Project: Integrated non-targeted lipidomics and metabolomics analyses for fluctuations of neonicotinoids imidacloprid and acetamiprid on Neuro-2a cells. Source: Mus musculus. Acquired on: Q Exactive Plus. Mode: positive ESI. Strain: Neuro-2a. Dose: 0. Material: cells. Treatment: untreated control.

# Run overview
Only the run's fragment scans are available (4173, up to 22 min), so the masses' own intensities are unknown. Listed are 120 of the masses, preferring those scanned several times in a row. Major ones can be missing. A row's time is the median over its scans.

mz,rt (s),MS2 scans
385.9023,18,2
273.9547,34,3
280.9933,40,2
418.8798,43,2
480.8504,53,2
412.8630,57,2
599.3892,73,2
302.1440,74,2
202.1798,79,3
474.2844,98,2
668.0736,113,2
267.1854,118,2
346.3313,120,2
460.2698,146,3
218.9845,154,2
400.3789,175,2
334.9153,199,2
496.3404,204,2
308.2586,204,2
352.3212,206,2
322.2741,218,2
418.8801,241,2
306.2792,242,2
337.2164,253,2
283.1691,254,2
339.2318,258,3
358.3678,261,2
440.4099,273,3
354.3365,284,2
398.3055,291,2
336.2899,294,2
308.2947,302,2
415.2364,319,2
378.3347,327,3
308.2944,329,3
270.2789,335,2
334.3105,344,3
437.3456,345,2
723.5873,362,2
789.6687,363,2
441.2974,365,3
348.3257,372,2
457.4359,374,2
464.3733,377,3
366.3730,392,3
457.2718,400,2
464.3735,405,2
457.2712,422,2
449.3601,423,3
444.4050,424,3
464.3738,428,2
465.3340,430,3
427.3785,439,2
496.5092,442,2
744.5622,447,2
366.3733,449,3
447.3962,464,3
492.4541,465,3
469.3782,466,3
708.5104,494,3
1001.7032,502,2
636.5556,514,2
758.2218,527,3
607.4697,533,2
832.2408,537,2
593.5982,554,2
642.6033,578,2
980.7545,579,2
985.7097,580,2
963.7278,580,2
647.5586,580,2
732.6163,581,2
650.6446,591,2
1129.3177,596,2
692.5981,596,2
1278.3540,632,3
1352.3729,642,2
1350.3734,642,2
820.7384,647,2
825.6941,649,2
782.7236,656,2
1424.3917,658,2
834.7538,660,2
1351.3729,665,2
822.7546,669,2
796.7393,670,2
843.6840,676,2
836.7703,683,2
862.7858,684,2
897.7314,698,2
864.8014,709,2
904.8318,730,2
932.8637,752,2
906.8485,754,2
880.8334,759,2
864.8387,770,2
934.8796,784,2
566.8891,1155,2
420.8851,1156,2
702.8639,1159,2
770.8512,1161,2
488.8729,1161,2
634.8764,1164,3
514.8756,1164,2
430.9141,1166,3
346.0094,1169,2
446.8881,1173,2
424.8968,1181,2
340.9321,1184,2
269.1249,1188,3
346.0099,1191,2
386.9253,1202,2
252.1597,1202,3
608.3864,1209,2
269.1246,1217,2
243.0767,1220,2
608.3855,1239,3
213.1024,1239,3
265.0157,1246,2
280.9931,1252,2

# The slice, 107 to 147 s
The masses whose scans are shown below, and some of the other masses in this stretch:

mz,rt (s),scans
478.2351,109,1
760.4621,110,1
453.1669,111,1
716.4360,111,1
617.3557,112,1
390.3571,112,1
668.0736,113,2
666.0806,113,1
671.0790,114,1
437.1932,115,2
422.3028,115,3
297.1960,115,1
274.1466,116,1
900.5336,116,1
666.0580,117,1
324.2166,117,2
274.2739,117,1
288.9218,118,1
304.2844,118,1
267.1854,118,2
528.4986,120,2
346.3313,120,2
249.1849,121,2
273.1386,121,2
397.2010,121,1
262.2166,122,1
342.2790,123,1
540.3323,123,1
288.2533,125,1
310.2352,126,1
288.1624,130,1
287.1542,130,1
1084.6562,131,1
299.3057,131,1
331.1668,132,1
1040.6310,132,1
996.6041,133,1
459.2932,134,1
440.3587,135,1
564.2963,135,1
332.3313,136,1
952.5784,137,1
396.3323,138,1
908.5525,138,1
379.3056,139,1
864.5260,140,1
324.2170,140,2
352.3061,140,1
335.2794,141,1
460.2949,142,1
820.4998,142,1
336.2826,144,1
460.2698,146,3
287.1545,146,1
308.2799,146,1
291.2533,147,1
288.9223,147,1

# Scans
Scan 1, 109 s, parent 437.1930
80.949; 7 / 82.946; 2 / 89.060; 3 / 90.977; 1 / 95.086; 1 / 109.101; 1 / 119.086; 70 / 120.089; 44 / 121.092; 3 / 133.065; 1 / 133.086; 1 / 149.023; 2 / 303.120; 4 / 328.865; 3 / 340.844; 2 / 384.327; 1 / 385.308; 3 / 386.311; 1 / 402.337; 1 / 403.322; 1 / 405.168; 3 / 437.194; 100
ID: [M+Na]+ of C24H30O6; a weak lead is Dimethyldibenzylidene sorbitol, Cc1ccc(C2OC3COC(c4ccc(C)c(C)c4)OC3C(C(O)CO)O2)cc1C or something close to it.
Ranked candidates for C24H30O6 [M+Na]+: Dimethyldibenzylidene sorbitol, Cc1ccc(C2OC3COC(c4ccc(C)c(C)c4)OC3C(C(O)CO)O2)cc1C, p=25% | CCc1ccc(C2OC3COC(c4ccc(CC)cc4)OC3C(C(O)CO)O2)cc1, p=4% | none of these, p=71%
Peak assignments: 119.086 C9H11+ | 303.120 C15H20NaO5+ | 405.168 C23H26NaO5+ | 437.194 C24H30NaO6+ precursor

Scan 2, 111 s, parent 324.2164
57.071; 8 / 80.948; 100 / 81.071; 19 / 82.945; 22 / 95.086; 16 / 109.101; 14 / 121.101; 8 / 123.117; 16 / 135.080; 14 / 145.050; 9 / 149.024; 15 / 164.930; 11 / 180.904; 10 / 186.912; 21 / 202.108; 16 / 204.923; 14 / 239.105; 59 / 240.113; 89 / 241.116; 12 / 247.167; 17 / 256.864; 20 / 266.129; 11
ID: Low-mass fragments fit 135.080 C9H11O+, 109.101 C8H13+, 95.086 C7H11+, 81.071 C6H9+, 57.071 C4H9+.

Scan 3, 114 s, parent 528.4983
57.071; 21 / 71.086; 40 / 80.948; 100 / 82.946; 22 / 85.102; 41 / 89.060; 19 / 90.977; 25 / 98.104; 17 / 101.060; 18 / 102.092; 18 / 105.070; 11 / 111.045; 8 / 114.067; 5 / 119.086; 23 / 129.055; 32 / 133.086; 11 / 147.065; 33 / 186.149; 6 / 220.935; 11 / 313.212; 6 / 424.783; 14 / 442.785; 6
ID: Ion formula probably C32H66NO4+. Another ion of the same compound would help confirm this.
Peak assignments: 57.071 C4H9+ | 71.086 C5H11+ | 85.102 C6H13+ | 101.060 C5H9O2+ | 105.070 C8H9+ | 111.045 C6H7O2+ | 119.086 C9H11+ | 129.055 C6H9O3+ | 147.065 C6H11O4+ | 186.149 C10H20NO2+

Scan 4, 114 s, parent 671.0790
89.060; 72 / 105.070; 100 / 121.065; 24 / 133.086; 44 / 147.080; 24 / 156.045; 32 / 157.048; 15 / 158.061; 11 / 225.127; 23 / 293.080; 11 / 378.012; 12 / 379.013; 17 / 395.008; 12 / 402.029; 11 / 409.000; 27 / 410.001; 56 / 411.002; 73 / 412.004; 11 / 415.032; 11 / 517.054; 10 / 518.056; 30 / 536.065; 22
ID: Low-mass fragments fit 133.086 C6H13O3+, 121.065 C8H9O+, 105.070 C8H9+, 89.060 C4H9O2+. Commonly read as 133.086 (polyethylene glycol unit), 89.060 (polyethylene glycol unit), though other structures fit.

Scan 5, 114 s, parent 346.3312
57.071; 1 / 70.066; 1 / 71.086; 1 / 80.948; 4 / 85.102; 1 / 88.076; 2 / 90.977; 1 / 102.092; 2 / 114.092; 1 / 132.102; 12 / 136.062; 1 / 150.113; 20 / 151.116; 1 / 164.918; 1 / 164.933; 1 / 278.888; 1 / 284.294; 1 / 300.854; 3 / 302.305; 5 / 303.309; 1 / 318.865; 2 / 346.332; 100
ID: C20H44NO3+; most likely C20H44NO3 as [M]+. No structure assigned.
Ranked candidates for C20H44NO3 [M]+: tris(2-hydroxyethyl)-tetradecylazanium, CCCCCCCCCCCCCC[N+](CCO)(CCO)CCO, p=50% | none of these, p=50%
Peak assignments: 57.071 C4H9+ | 71.086 C5H11+ | 88.076 C4H10NO+ | 102.092 C5H12NO+ | 114.092 C6H12NO+ | 132.102 C6H14NO2+ | 150.113 C6H16NO3+ | 346.332 C20H44NO3+ precursor

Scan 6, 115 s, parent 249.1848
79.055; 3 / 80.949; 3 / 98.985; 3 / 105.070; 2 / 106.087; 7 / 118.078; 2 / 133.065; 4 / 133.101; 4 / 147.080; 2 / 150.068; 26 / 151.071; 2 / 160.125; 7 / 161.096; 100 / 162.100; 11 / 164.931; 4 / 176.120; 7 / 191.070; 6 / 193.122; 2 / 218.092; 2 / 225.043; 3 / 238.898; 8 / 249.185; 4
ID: C16H25O2+; most likely C16H24O2 as [M+H]+. No structure assigned.
Peak assignments: 133.065 C9H9O+ | 150.068 C9H10O2+• | 161.096 C11H13O+ | 249.185 C16H25O2+ precursor

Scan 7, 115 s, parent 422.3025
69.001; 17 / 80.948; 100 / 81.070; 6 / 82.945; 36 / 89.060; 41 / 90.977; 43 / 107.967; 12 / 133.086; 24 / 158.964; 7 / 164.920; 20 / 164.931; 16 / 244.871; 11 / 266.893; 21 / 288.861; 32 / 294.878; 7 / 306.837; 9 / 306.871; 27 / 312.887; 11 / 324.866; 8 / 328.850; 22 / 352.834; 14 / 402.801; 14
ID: Ion formula probably C23H45KNO3+. Another ion of the same compound would help confirm this. Much of the strong signal is not assigned to this ion.

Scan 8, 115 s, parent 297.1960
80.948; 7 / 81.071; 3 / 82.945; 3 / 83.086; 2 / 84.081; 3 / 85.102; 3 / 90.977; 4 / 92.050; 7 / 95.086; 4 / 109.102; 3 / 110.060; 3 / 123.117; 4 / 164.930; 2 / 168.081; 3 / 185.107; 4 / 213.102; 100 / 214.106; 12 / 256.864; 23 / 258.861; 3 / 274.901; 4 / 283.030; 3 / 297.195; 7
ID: C19H25N2O+; most likely C19H24N2O as [M+H]+. No structure assigned.
Peak assignments: 92.050 C6H6N+ | 213.102 C13H13N2O+ | 297.195 C19H25N2O+ precursor

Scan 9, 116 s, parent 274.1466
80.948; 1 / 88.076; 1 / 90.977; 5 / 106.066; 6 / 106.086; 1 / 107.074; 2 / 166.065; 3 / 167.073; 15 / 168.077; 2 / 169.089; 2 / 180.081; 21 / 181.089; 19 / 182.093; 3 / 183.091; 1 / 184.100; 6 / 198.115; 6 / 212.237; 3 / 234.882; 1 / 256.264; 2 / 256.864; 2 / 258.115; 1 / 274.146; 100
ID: Low-mass fragments fit 106.086 C4H12NO2+.

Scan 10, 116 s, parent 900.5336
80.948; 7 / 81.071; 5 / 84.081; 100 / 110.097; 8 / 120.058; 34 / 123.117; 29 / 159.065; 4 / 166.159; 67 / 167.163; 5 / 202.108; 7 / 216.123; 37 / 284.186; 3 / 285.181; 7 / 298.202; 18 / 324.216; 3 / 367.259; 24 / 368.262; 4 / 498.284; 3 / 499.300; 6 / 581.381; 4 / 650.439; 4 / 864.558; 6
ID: Low-mass fragments fit 166.159 C11H20N+, 110.097 C7H12N+, 84.081 C5H10N+. Commonly read as 84.081 (lysine or pipecolate immonium), though other structures fit.

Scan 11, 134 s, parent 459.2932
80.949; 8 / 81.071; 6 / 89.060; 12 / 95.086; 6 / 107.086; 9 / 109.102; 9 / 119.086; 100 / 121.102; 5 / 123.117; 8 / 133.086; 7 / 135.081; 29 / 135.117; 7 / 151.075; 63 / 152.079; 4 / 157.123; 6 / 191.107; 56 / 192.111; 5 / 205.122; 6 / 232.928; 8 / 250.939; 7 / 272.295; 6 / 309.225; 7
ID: Low-mass fragments fit 157.123 C9H17O2+, 135.117 C10H15+, 135.081 C9H11O+, 133.086 C6H13O3+, 119.086 C9H11+, 109.102 C8H13+, 107.086 C8H11+, 95.086 C7H11+, 89.060 C4H9O2+, 81.071 C6H9+. Candidate ion formulas, none certain: C24H43O8+ 0.11.

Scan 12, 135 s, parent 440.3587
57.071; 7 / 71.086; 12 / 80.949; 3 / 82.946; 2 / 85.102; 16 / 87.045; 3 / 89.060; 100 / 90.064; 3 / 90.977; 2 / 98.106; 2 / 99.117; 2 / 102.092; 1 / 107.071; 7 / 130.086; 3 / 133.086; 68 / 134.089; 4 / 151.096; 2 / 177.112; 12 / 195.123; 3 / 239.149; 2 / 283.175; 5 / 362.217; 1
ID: [M+NH4]+ of C22H46O7; a weak lead is CCCCCCCCCCOCCOCCOCCOCCOCCOCCO or something close to it. Class: Organooxygen compounds.
Peak assignments: 57.071 C4H9+ | 71.086 C5H11+ | 85.102 C6H13+ | 89.060 C4H9O2+ | 107.071 C4H11O3+ | 133.086 C6H13O3+ | 177.112 C8H17O4+ | 283.175 C12H27O7+

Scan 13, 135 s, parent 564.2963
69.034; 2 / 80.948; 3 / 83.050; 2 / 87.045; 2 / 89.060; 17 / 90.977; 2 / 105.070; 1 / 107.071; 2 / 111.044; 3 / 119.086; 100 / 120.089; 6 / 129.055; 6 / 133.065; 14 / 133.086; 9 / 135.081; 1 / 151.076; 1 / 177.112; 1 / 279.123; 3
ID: Candidate ion formulas, none certain: C33H42NO7+ 0.52. Under C33H42NO7+: assigned ions: 133.065 C9H9O+, 129.055 C6H9O3+, 119.086 C9H11+.

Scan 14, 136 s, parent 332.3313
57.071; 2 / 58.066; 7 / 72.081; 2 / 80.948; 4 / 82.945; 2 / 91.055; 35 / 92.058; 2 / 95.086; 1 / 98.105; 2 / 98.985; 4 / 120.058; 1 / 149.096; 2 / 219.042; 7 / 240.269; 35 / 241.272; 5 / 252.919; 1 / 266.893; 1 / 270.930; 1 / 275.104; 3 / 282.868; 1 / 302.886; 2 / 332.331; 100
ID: [M]+ of C23H42N; a weak lead is Benzyl-dimethyl-tetradecylammonium, CCCCCCCCCCCCCC[N+](C)(C)Cc1ccccc1 or something close to it. This scan alone may not settle the call.
Peak assignments: 57.071 C4H9+ | 58.066 C3H8N+ | 72.081 C4H10N+ | 91.055 C7H7+ | 240.269 C16H34N+ | 332.331 C23H42N+ precursor

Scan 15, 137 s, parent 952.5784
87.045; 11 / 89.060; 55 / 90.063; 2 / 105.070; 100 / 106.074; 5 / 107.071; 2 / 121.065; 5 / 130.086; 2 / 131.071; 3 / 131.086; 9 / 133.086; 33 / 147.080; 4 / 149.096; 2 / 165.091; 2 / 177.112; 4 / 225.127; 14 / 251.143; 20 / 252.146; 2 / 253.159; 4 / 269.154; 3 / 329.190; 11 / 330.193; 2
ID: Low-mass fragments fit 133.086 C6H13O3+, 131.086 C10H11+, 121.065 C8H9O+, 105.070 C8H9+, 89.060 C4H9O2+, 87.045 C4H7O2+. Commonly read as 133.086 (polyethylene glycol unit), 89.060 (polyethylene glycol unit), though other structures fit.

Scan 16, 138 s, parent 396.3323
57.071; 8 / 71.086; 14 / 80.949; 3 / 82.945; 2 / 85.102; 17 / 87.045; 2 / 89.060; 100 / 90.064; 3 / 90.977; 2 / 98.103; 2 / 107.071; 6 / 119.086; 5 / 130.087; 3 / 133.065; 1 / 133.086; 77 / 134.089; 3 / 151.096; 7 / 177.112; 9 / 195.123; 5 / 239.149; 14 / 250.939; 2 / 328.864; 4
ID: [M+NH4]+ of C20H42O6; a weak lead is 2-[2-[2-[2-(2-decoxyethoxy)ethoxy]ethoxy]ethoxy]ethanol, CCCCCCCCCCOCCOCCOCCOCCOCCO or something close to it.
Peak assignments: 57.071 C4H9+ | 71.086 C5H11+ | 85.102 C6H13+ | 89.060 C4H9O2+ | 107.071 C4H11O3+ | 119.086 C9H11+ | 133.086 C6H13O3+ | 151.096 C6H15O4+ | 177.112 C8H17O4+ | 195.123 C8H19O5+ | 239.149 C10H23O6+

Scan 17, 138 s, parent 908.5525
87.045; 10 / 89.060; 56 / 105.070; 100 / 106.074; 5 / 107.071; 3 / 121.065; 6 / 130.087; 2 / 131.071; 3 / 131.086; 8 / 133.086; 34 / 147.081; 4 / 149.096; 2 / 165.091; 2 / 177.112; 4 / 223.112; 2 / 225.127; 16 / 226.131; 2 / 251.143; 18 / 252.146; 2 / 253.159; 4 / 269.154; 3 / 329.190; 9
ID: Low-mass fragments fit 133.086 C6H13O3+, 131.086 C10H11+, 121.065 C8H9O+, 105.070 C8H9+, 89.060 C4H9O2+, 87.045 C4H7O2+. Commonly read as 133.086 (polyethylene glycol unit), 89.060 (polyethylene glycol unit), though other structures fit.

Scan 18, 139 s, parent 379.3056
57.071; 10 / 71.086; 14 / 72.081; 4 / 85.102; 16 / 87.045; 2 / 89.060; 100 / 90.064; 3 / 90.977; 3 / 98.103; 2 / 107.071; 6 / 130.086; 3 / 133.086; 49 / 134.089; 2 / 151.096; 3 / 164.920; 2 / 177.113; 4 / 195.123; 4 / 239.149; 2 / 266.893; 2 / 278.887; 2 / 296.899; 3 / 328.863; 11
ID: Comes out with scan 16, and the two masses fit one molecule, C20H42O6, as [M+NH4]+ there and [M+H]+ here. [M+H]+ of C20H42O6; a weak lead is 2-[2-[2-[2-(2-decoxyethoxy)ethoxy]ethoxy]ethoxy]ethanol, CCCCCCCCCCOCCOCCOCCOCCOCCO or something close to it.
Peak assignments: 57.071 C4H9+ | 71.086 C5H11+ | 85.102 C6H13+ | 89.060 C4H9O2+ | 107.071 C4H11O3+ | 133.086 C6H13O3+ | 177.113 C8H17O4+

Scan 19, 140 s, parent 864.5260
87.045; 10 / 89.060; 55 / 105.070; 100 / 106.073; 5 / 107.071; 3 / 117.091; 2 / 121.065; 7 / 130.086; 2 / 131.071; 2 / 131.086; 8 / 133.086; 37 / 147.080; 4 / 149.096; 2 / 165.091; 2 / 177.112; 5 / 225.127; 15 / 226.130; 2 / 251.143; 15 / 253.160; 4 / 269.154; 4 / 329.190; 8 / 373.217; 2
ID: Low-mass fragments fit 133.086 C6H13O3+, 131.086 C10H11+, 121.065 C8H9O+, 105.070 C8H9+, 89.060 C4H9O2+, 87.045 C4H7O2+. Commonly read as 133.086 (polyethylene glycol unit), 89.060 (polyethylene glycol unit), though other structures fit.

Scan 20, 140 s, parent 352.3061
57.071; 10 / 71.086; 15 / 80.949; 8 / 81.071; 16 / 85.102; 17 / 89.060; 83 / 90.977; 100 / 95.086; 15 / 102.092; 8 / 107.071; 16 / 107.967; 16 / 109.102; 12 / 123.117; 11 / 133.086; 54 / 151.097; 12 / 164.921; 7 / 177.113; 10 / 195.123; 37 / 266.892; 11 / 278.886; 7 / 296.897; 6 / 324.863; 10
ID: C18H42NO5+; most likely C18H38O5 as [M+NH4]+. No structure assigned. Class: Organooxygen compounds.
Ranked candidates for C18H38O5 [M+NH4]+: 2-[2-[2-(2-decoxyethoxy)ethoxy]ethoxy]ethanol, CCCCCCCCCCOCCOCCOCCOCCO, p=32% | 2-[2-[2-(2-decan-2-yloxyethoxy)ethoxy]ethoxy]ethanol, CCCCCCCCC(C)OCCOCCOCCOCCO, p=18% | none of these, p=50%
Peak assignments: 57.071 C4H9+ | 71.086 C5H11+ | 81.071 C6H9+ | 85.102 C6H13+ | 95.086 C7H11+ | 107.071 C4H11O3+ | 109.102 C8H13+ | 151.097 C6H15O4+ | 195.123 C8H19O5+

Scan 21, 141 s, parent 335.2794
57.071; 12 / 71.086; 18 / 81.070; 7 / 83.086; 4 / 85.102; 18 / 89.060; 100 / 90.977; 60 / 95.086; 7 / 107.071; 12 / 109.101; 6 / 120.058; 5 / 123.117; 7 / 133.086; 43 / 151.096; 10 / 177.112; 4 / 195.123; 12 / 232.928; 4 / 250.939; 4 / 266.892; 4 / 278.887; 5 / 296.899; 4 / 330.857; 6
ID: Comes out with scan 20, and together they fit one molecule, C18H38O5, as [M+NH4]+ there and [M+H]+ here. [M+H]+ of C18H38O5; a weak lead is 2-[2-[2-(2-decoxyethoxy)ethoxy]ethoxy]ethanol, CCCCCCCCCCOCCOCCOCCOCCO or something close to it.
Peak assignments: 57.071 C4H9+ | 71.086 C5H11+ | 81.070 C6H9+ | 83.086 C6H11+ | 85.102 C6H13+ | 95.086 C7H11+ | 107.071 C4H11O3+ | 109.101 C8H13+ | 151.096 C6H15O4+ | 195.123 C8H19O5+

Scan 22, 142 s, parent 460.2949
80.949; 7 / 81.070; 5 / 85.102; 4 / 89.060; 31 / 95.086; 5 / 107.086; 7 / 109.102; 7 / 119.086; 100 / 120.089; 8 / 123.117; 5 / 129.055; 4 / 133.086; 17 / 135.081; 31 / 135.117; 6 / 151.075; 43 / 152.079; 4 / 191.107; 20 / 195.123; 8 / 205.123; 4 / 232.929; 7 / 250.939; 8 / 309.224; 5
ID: Low-mass fragments fit 135.117 C10H15+, 135.081 C9H11O+, 133.086 C6H13O3+, 119.086 C9H11+, 109.102 C8H13+, 107.086 C8H11+, 89.060 C4H9O2+, 81.070 C6H9+. Commonly read as 133.086 (polyethylene glycol unit), 89.060 (polyethylene glycol unit), though other structures fit.

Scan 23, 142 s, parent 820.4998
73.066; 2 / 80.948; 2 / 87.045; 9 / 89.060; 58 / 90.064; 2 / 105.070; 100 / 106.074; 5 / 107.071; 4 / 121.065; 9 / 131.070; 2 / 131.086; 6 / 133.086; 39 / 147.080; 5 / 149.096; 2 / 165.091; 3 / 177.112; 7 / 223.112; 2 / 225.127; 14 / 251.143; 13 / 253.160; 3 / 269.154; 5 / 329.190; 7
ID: Low-mass fragments fit 133.086 C6H13O3+, 131.086 C10H11+, 121.065 C8H9O+, 105.070 C8H9+, 89.060 C4H9O2+, 87.045 C4H7O2+. Commonly read as 133.086 (polyethylene glycol unit), 89.060 (polyethylene glycol unit), though other structures fit.

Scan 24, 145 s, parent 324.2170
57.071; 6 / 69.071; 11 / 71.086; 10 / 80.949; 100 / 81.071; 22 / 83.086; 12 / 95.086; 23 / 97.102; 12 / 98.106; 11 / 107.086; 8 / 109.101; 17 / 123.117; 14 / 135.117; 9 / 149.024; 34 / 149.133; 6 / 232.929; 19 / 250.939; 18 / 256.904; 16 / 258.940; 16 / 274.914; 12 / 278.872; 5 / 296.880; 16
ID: Ion formula probably C18H30NO4+.

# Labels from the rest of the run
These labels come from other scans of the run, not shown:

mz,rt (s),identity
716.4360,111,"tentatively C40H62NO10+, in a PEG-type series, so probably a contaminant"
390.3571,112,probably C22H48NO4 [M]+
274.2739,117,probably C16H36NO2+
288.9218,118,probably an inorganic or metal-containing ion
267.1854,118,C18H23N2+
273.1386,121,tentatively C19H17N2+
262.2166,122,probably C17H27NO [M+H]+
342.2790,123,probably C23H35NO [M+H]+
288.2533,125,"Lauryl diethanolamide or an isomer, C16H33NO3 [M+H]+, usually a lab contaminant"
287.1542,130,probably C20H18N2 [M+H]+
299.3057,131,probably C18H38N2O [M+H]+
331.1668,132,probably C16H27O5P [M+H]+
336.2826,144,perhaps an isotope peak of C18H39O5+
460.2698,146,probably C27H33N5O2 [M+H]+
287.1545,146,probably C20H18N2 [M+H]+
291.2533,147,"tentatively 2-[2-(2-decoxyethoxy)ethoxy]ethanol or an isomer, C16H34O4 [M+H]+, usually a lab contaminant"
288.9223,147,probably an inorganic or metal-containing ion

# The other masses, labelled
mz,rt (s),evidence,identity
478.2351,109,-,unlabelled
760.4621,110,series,"probably an ethoxylated polymer, in a series with steps of C2H4O"
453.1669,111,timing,probably [M+K]+ of the molecule that gives 437.1932 (tentatively Dimethyldibenzylidene sorbitol or an isomer)
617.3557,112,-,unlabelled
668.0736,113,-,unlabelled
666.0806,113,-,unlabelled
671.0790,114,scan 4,unlabelled
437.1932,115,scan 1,"tentatively Dimethyldibenzylidene sorbitol or an isomer, C24H30O6 [M+Na]+"
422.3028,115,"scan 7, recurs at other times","tentatively C23H45KNO3+ (the spectrum may be mixed) (perhaps background, or a peak's tail)"
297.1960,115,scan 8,probably C19H24N2O [M+H]+
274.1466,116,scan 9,unlabelled
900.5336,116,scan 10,unlabelled
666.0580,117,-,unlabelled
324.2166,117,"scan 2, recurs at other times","unlabelled (perhaps background, or a peak's tail)"
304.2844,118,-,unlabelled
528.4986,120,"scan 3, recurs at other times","tentatively C32H66NO4+ (perhaps background, or a peak's tail)"
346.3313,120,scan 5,probably C20H44NO3 [M]+
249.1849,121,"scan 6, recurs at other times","probably C16H24O2 [M+H]+ (perhaps background, or a peak's tail)"
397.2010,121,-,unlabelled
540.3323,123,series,"probably an ethoxylated polymer, in a series with steps of C2H4O"
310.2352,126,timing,"probably [M+Na]+ of the molecule that gives 288.2533 (Lauryl diethanolamide or an isomer), usually a lab contaminant"
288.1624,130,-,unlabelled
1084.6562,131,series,"probably an ethoxylated polymer, in a series with steps of C2H4O"
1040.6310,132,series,"probably an ethoxylated polymer, in a series with steps of C2H4O"
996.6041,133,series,"probably an ethoxylated polymer, in a series with steps of C2H4O"
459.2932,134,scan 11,unlabelled
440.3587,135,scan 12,"tentatively CCCCCCCCCCOCCOCCOCCOCCOCCOCCO or an isomer, C22H46O7 [M+NH4]+, usually a lab contaminant"
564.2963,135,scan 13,unlabelled
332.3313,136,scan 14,"tentatively Benzyl-dimethyl-tetradecylammonium or an isomer, C23H42N [M]+, usually a lab contaminant"
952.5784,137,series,"probably an ethoxylated polymer, in a series with steps of C2H4O"
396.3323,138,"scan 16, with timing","probably [M+NH4]+ of the molecule that gives 379.3056 (C20H42O6), usually a lab contaminant"
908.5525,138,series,"probably an ethoxylated polymer, in a series with steps of C2H4O"
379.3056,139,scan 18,"tentatively 2-[2-[2-[2-(2-decoxyethoxy)ethoxy]ethoxy]ethoxy]ethanol or an isomer, C20H42O6 [M+H]+, usually a lab contaminant"
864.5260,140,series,"probably an ethoxylated polymer, in a series with steps of C2H4O"
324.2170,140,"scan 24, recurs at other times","tentatively C18H30NO4+ (perhaps background, or a peak's tail)"
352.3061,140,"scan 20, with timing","probably [M+NH4]+ of the molecule that gives 335.2794 (C18H38O5), usually a lab contaminant"
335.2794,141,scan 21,"tentatively 2-[2-[2-(2-decoxyethoxy)ethoxy]ethoxy]ethanol or an isomer, C18H38O5 [M+H]+, usually a lab contaminant"
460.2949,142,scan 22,unlabelled
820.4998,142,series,"probably an ethoxylated polymer, in a series with steps of C2H4O"
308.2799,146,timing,"probably [M+NH4]+ of the molecule that gives 291.2533 (tentatively 2-[2-(2-decoxyethoxy)ethoxy]ethanol or an isomer), usually a lab contaminant"

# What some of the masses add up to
- At 115 s, 2 masses probably come from one molecule, tentatively Dimethyldibenzylidene sorbitol or an isomer (C24H30O6): 437.1932 [M+Na]+ and 453.1669 [M+K]+.
- At 125 s, 2 masses probably come from one molecule, Lauryl diethanolamide or an isomer (C16H33NO3), usually a lab contaminant: 288.2533 [M+H]+ and 310.2352 [M+Na]+.
- At 139 s, 2 masses probably come from one molecule, tentatively 2-[2-[2-[2-(2-decoxyethoxy)ethoxy]ethoxy]ethoxy]ethanol or an isomer (C20H42O6), usually a lab contaminant: 379.3056 [M+H]+ and 396.3323 [M+NH4]+.
- At 141 s, 2 masses probably come from one molecule, tentatively 2-[2-[2-(2-decoxyethoxy)ethoxy]ethoxy]ethanol or an isomer (C18H38O5), usually a lab contaminant: 335.2794 [M+H]+ and 352.3061 [M+NH4]+.
- At 147 s, 2 masses probably come from one molecule, tentatively 2-[2-(2-decoxyethoxy)ethoxy]ethanol or an isomer (C16H34O4), usually a lab contaminant: 291.2533 [M+H]+ and 308.2799 [M+NH4]+.